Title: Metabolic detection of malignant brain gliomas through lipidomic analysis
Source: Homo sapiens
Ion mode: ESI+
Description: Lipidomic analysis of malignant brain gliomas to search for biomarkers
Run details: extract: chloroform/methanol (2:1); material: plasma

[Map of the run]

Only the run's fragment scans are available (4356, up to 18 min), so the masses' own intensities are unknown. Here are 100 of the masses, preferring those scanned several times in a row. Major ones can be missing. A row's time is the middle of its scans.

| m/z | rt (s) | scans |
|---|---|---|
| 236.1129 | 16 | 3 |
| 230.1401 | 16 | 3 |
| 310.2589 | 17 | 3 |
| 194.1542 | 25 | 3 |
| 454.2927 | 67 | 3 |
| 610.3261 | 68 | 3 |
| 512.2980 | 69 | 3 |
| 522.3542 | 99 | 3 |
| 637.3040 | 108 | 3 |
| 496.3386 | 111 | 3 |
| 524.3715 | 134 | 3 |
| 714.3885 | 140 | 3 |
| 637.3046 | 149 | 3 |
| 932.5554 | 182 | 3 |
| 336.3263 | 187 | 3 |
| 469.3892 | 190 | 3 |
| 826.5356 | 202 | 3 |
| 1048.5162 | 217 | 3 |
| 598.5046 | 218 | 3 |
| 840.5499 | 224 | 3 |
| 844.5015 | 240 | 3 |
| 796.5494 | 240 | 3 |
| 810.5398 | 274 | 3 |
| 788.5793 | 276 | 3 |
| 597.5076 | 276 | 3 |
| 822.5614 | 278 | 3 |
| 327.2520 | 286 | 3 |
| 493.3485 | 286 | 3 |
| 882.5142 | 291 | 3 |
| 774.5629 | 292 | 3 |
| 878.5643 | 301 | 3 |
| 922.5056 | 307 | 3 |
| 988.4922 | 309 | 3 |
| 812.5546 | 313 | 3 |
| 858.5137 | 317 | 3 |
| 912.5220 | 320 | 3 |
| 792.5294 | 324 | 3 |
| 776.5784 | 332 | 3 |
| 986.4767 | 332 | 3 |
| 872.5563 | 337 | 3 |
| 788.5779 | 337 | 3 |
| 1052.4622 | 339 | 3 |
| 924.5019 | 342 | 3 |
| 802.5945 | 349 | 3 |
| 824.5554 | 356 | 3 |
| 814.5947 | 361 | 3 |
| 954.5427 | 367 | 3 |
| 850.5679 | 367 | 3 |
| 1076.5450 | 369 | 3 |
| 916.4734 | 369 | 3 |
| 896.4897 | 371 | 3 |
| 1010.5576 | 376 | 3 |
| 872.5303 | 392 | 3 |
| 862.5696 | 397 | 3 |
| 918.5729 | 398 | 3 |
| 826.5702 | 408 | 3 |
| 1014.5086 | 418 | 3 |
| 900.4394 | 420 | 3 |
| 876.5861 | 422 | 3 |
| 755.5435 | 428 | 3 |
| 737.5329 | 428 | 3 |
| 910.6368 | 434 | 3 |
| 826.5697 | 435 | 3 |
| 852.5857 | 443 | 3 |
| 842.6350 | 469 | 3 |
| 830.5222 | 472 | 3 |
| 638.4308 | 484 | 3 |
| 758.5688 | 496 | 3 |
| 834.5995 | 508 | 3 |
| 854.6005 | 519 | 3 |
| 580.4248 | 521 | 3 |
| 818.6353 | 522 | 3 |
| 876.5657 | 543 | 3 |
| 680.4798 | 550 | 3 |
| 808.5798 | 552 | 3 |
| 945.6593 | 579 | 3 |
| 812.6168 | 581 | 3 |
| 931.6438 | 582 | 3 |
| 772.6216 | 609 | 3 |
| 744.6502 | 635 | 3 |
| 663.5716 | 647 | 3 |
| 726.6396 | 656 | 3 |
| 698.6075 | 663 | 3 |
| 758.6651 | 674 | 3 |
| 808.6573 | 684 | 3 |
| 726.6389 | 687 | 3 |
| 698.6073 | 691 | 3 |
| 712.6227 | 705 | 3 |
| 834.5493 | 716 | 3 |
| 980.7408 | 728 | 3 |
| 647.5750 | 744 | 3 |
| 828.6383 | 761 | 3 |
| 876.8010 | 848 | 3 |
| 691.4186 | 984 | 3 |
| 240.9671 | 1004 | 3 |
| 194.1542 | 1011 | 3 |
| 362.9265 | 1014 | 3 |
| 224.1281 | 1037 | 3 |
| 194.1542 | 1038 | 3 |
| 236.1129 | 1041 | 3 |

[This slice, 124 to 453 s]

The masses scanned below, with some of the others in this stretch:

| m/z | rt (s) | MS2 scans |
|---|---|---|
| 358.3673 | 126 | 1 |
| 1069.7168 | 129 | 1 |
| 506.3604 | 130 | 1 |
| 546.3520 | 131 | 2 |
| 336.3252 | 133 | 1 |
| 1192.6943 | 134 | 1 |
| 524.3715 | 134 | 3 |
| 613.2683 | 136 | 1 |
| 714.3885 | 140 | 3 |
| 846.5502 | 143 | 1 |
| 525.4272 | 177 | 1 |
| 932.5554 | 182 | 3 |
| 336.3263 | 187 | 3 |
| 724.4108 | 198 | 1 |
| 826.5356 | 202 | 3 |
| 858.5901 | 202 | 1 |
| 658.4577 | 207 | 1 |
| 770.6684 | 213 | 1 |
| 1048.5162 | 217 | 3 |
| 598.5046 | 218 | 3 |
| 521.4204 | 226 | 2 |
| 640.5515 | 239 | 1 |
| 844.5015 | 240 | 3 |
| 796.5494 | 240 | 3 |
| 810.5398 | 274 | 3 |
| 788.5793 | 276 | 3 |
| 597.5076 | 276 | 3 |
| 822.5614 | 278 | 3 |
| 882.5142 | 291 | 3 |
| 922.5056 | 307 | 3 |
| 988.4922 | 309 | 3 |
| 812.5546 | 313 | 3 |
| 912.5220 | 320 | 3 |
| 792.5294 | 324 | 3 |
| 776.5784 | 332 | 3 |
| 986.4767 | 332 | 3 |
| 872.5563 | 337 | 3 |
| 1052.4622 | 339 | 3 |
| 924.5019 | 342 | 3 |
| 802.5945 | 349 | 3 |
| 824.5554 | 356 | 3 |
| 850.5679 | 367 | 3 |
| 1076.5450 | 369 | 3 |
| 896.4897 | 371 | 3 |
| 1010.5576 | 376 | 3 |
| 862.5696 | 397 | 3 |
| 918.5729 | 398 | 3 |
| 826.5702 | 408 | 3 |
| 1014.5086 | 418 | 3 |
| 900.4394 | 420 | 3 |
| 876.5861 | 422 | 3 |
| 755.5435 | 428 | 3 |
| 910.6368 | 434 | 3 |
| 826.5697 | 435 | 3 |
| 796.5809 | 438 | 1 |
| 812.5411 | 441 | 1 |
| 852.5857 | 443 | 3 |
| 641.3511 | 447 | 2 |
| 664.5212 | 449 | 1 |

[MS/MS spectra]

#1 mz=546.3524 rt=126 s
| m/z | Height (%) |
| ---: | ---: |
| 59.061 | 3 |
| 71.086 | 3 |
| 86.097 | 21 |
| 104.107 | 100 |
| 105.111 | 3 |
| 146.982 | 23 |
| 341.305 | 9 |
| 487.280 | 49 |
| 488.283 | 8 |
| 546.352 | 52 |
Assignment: Composition C26H54NNaO7P+; not identified further. Class: Glycerophospholipids.
Assigned peaks: 86.097: C5H12N+; 104.107: C5H14NO+; 146.982: C2H5NaO4P+; 341.305: C21H41O3+; 487.280: C23H45NaO7P+ loss of C3H9N; 546.352: precursor

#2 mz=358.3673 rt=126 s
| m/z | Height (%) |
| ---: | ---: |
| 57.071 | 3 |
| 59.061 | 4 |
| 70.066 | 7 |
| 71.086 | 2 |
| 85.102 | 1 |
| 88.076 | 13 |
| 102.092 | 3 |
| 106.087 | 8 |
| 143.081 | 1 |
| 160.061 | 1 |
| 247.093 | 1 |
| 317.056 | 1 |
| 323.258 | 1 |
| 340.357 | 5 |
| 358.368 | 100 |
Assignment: Composition C22H48NO2+; not identified further.
Assigned peaks: 57.071: C4H9+; 71.086: C5H11+; 85.102: C6H13+; 340.357: C22H46NO+ loss of H2O; 358.368: precursor

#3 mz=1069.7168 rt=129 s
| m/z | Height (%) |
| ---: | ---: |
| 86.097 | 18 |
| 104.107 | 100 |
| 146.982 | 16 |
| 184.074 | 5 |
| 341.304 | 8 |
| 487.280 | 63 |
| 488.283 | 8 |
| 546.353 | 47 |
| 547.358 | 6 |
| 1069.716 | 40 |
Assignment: Composition C52H108N2NaO14P2+; not identified further. Class: Glycerophospholipids.
Assigned peaks: 86.097: C5H12N+; 104.107: C5H14NO+; 1069.716: precursor

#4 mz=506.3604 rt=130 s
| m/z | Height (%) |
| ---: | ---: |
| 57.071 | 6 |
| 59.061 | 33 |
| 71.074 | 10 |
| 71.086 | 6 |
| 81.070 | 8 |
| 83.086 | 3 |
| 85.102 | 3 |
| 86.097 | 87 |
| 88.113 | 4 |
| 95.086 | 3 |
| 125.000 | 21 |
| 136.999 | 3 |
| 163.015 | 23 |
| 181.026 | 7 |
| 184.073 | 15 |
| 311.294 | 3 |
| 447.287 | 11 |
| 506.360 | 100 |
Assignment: Tentatively the lipid LPC 18:0 (C26H54NO7P, [M+H-H2O]+). Another ion of the same compound would help confirm this.
Assigned peaks: 57.071: C4H9+; 71.086: C5H11+; 81.070: C6H9+; 86.097: C5H12N+; 88.113: C5H14N+; 125.000: C2H6O4P+; 163.015: C5H8O4P+; 181.026: C5H10O5P+; 447.287: C23H44O6P+ loss of C3H9N; 506.360: precursor

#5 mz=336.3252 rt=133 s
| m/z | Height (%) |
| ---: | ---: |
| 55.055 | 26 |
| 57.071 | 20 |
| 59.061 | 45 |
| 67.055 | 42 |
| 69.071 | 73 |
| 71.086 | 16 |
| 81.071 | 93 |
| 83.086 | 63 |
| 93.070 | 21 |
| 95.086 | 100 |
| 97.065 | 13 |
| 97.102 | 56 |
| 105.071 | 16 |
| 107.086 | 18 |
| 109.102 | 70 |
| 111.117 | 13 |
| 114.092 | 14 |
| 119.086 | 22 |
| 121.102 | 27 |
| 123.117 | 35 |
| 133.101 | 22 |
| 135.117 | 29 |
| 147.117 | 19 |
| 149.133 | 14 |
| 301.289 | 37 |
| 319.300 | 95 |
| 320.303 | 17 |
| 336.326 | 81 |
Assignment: Composition C22H42NO+; not identified further.
Assigned peaks: 55.055: C4H7+; 57.071: C4H9+; 67.055: C5H7+; 69.071: C5H9+; 71.086: C5H11+; 81.071: C6H9+; 83.086: C6H11+; 93.070: C7H9+; 95.086: C7H11+; 97.065: C6H9O+; 97.102: C7H13+; 105.071: C8H9+; 107.086: C8H11+; 109.102: C8H13+; 111.117: C8H15+; 114.092: C6H12NO+; 119.086: C9H11+; 121.102: C9H13+; 123.117: C9H15+; 133.101: C10H13+; 135.117: C10H15+; 147.117: C11H15+; 149.133: C11H17+; 301.289: C22H37+ loss of H2O + NH3; 319.300: C22H39O+ loss of NH3; 336.326: precursor

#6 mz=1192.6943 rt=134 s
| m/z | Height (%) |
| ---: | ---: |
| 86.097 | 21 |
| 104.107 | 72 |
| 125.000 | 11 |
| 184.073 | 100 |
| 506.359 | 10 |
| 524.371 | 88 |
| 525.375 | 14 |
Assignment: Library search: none. No formula scored well. By mass alone: 104.107 C5H14NO+, 86.097 C5H12N+.

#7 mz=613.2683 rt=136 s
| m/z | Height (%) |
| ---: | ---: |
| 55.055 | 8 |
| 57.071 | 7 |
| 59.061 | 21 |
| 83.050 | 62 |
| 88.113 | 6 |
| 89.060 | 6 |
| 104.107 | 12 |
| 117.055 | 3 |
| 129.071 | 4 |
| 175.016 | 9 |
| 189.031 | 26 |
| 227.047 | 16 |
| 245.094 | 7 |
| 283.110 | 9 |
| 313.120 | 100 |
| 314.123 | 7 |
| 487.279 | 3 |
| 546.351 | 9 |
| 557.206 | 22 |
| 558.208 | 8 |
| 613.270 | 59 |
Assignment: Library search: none. No formula scored well. Mass differences fit C4H8 to 557.206. By mass alone: 104.107 C5H14NO+, 89.060 C4H9O2+, 88.113 C5H14N+, 59.061 C2H7N2+, 57.071 C4H9+, 55.055 C4H7+.

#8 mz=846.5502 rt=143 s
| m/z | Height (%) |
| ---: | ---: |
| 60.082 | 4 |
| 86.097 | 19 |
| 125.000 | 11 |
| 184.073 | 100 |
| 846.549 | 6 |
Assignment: Tentatively the lipid PC 36:4;O4 (C44H80NO12P, [M+H]+).
Assigned peaks: 86.097: C5H12N+; 125.000: C2H6O4P+; 846.549: precursor

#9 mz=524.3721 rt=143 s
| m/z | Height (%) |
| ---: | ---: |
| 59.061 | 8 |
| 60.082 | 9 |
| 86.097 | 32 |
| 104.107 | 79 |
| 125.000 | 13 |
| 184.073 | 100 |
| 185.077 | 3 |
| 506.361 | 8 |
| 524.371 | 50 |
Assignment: This mass peaks at the same time as that of scan 4, and the two masses fit one molecule, C26H54NO7P, as [M+H-H2O]+ there and [M+H]+ here. lysophosphatidylcholine; LPC 18:0; C26H54NO7P; [M+H]+.
Assigned peaks: 60.082: C3H10N+; 86.097: C5H12N+; 104.107: C5H14NO+; 125.000: C2H6O4P+; 506.361: C26H53NO6P+ loss of H2O; 524.371: precursor

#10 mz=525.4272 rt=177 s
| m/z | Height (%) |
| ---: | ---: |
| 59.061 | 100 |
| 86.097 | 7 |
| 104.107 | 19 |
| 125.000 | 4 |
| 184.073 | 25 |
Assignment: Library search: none. No formula scored well. By mass alone: 104.107 C5H14NO+, 86.097 C5H12N+, 59.061 C2H7N2+.

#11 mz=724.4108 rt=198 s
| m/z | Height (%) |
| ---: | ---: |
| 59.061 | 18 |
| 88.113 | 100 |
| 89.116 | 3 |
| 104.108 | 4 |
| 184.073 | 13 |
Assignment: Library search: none. No formula scored well. By mass alone: 88.113 C5H14N+, 59.061 C2H7N2+.

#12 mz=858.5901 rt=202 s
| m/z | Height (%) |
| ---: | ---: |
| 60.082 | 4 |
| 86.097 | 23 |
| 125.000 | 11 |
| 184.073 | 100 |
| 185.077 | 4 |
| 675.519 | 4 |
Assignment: Likely formula C46H84NO11P ([M+H]+, ion C46H85NO11P+). Class: Glycerophospholipids.
Assigned peaks: 86.097: C5H12N+; 125.000: C2H6O4P+
Candidates for C46H84NO11P [M+H]+, with the chance of each: CCC=CCC(C=CC1C2CC(OO2)C1CC=CCCCC(=O)OC(COCCCCCCCCCCCCCCCCCC)COP(=O)([O-])OCC[N+](C)(C)C)OO: 0.05; CCCCCCCCCCCCCCCCCC(=O)OCC(COP(=O)([O-])OCC[N+](C)(C)C)OC(=O)CCCC=CCC1C(O)CC(=O)C1C=CC(O)CCCCC: 0.04; none of these: 0.91

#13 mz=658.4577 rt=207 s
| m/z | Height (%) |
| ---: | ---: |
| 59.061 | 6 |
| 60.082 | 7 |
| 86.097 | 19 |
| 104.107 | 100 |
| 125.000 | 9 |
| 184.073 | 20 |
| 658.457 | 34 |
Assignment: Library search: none. No formula scored well. By mass alone: 104.107 C5H14NO+, 86.097 C5H12N+, 60.082 C3H10N+, 59.061 C2H7N2+.

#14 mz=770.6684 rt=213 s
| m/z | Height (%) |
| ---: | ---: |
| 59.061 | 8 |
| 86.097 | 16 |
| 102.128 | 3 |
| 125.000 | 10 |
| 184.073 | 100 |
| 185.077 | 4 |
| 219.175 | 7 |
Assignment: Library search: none. No formula scored well. By mass alone: 86.097 C5H12N+, 59.061 C2H7N2+.

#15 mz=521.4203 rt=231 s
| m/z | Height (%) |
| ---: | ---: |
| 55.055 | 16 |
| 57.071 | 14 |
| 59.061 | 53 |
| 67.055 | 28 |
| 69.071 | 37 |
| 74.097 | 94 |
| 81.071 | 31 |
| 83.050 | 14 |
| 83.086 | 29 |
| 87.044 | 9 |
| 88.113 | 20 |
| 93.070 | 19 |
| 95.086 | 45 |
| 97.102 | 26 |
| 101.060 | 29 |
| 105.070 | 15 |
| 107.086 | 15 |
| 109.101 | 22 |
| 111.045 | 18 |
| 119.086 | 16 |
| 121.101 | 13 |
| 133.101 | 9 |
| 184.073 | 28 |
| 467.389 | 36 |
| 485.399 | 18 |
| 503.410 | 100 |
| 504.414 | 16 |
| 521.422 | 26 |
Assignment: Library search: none. Tentative formulas, best first: C28H53N6O3+ 0.13. Mass differences fit H2O to 503.410, 2 H2O to 485.399, 3 H2O to 467.389. By mass alone: 133.101 C10H13+, 121.101 C9H13+, 119.086 C9H11+, 109.101 C8H13+, 107.086 C8H11+, 105.070 C8H9+, 97.102 C7H13+, 95.086 C7H11+, 93.070 C7H9+, 88.113 C5H14N+, 87.044 C4H7O2+, 83.086 C6H11+, 81.071 C6H9+, 74.097 C4H12N+, 69.071 C5H9+, 67.055 C5H7+, 59.061 C2H7N2+, 57.071 C4H9+, 55.055 C4H7+.

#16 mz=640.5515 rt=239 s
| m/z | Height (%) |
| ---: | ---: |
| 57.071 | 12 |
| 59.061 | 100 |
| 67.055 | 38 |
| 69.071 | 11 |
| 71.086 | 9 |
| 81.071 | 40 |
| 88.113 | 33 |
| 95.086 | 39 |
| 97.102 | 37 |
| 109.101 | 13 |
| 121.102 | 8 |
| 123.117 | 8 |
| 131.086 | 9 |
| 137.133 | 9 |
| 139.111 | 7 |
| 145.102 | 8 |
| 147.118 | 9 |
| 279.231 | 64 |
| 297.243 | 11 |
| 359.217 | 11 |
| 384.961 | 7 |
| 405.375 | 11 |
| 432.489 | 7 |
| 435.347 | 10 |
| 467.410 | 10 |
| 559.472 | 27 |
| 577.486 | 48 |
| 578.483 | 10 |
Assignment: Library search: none. No formula scored well. By mass alone: 147.118 C11H15+, 145.102 C11H13+, 137.133 C10H17+, 131.086 C10H11+, 123.117 C9H15+, 121.102 C9H13+, 109.101 C8H13+, 97.102 C7H13+, 95.086 C7H11+, 88.113 C5H14N+, 81.071 C6H9+, 71.086 C5H11+, 69.071 C5H9+, 67.055 C5H7+, 59.061 C2H7N2+, 57.071 C4H9+.

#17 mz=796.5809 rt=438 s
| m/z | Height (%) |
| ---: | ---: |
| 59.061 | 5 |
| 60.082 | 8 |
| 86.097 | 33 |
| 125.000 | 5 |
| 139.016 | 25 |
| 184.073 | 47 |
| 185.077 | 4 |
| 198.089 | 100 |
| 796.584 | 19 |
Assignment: Likely formula C45H82NO8P ([M+H]+, ion C45H83NO8P+). Class: Glycerophospholipids.
Assigned peaks: 60.082: C3H10N+; 86.097: C5H12N+; 125.000: C2H6O4P+; 139.016: C3H8O4P+; 198.089: C6H17NO4P+; 796.584: precursor
Candidates for C45H83NO8P [M]+, with the chance of each: CCCCCC=CCC=CCC=CCC=CCCCC(=O)OC(COC(=O)CCCCCCCCCCCCCCC)COP(=O)(OC)OCC[N+](C)(C)C (in silico): 0.06; CCCCCC=CCC=CCCCCCCCC(=O)OCC(COP(=O)(OC)OCC[N+](C)(C)C)OC(=O)CCCCCCCC=CCC=CCCCCC (in silico): 0.06; none of these: 0.88

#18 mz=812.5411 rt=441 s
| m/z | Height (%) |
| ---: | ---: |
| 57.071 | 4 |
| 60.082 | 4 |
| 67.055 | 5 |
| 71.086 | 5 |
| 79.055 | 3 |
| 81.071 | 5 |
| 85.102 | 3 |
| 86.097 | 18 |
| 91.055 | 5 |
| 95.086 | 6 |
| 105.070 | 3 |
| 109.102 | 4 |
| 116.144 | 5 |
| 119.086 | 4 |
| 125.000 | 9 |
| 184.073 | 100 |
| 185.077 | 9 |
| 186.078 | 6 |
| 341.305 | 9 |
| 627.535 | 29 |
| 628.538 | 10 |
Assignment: Composition C44H79NO10P+; not identified further. Class: Glycerophospholipids.
Assigned peaks: 57.071: C4H9+; 67.055: C5H7+; 71.086: C5H11+; 81.071: C6H9+; 86.097: C5H12N+; 91.055: C7H7+; 95.086: C7H11+; 116.144: C7H18N+; 119.086: C9H11+; 125.000: C2H6O4P+; 341.305: C21H41O3+; 627.535: C41H71O4+

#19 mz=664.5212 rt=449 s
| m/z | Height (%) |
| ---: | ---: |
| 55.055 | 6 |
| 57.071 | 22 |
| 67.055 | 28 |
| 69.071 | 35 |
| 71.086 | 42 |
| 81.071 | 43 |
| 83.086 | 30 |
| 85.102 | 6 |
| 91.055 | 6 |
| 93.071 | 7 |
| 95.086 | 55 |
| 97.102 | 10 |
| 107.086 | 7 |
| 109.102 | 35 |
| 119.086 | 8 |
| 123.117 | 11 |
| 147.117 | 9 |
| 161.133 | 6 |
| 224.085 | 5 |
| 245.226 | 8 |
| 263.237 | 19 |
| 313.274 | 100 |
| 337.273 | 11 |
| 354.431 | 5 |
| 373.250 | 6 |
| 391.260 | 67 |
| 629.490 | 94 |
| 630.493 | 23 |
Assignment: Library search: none. No formula scored well. Mass differences fit H2O + NH3 to 629.490. By mass alone: 161.133 C12H17+, 123.117 C9H15+, 119.086 C9H11+, 109.102 C8H13+, 107.086 C8H11+, 97.102 C7H13+, 95.086 C7H11+, 93.071 C7H9+, 91.055 C7H7+, 85.102 C6H13+, 83.086 C6H11+, 81.071 C6H9+, 71.086 C5H11+, 69.071 C5H9+, 67.055 C5H7+, 57.071 C4H9+, 55.055 C4H7+.

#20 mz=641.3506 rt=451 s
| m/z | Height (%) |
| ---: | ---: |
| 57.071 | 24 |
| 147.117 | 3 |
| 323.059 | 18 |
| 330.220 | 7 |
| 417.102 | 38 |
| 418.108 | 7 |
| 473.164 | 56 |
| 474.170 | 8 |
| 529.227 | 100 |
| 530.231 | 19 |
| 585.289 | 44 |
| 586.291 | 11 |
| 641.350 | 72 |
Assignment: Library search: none. No formula scored well. Mass differences fit C4H8 to 585.289. By mass alone: 57.071 C4H9+.

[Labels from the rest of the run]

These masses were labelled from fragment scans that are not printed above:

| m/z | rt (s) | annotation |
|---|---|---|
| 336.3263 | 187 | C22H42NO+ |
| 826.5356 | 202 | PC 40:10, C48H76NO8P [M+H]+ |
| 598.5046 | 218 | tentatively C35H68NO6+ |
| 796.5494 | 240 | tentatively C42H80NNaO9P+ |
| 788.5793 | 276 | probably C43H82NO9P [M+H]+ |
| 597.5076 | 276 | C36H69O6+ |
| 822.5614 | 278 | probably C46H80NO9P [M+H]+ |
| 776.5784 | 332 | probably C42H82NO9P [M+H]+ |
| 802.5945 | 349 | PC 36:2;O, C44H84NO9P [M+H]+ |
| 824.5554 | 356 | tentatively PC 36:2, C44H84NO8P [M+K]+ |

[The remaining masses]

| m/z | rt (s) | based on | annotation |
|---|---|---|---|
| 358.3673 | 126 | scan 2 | C22H48NO2+ |
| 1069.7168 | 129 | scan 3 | C52H108N2NaO14P2+ |
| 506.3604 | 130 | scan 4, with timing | probably [M+H-H2O]+ of the molecule that gives 524.3715 (LPC 18:0) |
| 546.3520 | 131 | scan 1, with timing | probably [M+Na]+ of the molecule that gives 524.3715 (LPC 18:0) |
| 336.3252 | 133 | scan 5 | C22H42NO+ |
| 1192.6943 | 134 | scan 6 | no label |
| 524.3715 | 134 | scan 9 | LPC 18:0, C26H54NO7P [M+H]+ |
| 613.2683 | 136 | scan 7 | no label |
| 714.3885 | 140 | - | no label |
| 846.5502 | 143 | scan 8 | tentatively PC 36:4;O4, C44H80NO12P [M+H]+ |
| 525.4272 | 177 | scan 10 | no label |
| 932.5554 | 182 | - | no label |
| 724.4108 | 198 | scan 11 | no label |
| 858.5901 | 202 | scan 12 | probably C46H84NO11P [M+H]+ |
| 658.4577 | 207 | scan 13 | no label |
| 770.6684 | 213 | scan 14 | no label |
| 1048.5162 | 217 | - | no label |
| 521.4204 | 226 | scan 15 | no label |
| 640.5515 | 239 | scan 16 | no label |
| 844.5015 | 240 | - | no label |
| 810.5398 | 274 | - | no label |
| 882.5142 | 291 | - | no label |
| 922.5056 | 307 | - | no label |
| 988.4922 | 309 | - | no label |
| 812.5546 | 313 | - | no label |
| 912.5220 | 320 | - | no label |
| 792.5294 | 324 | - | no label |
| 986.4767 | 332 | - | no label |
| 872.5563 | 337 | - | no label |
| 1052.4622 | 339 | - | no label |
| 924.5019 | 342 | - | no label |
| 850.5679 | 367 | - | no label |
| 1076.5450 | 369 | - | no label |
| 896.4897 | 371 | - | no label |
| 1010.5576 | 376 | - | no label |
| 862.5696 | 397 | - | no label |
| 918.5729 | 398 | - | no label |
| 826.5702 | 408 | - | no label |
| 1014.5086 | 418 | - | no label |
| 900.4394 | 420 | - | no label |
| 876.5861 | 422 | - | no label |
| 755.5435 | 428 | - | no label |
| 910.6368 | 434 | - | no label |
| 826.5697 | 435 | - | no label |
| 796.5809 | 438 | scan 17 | probably C45H82NO8P [M+H]+ |
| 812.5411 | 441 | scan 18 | C44H79NO10P+ |
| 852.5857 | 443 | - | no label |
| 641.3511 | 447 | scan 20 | no label |
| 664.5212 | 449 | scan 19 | no label |

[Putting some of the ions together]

- At 134 s, 3 masses probably come from one molecule, LPC 18:0 (C26H54NO7P): 524.3715 [M+H]+, 546.3520 [M+Na]+ and 506.3604 [M+H-H2O]+.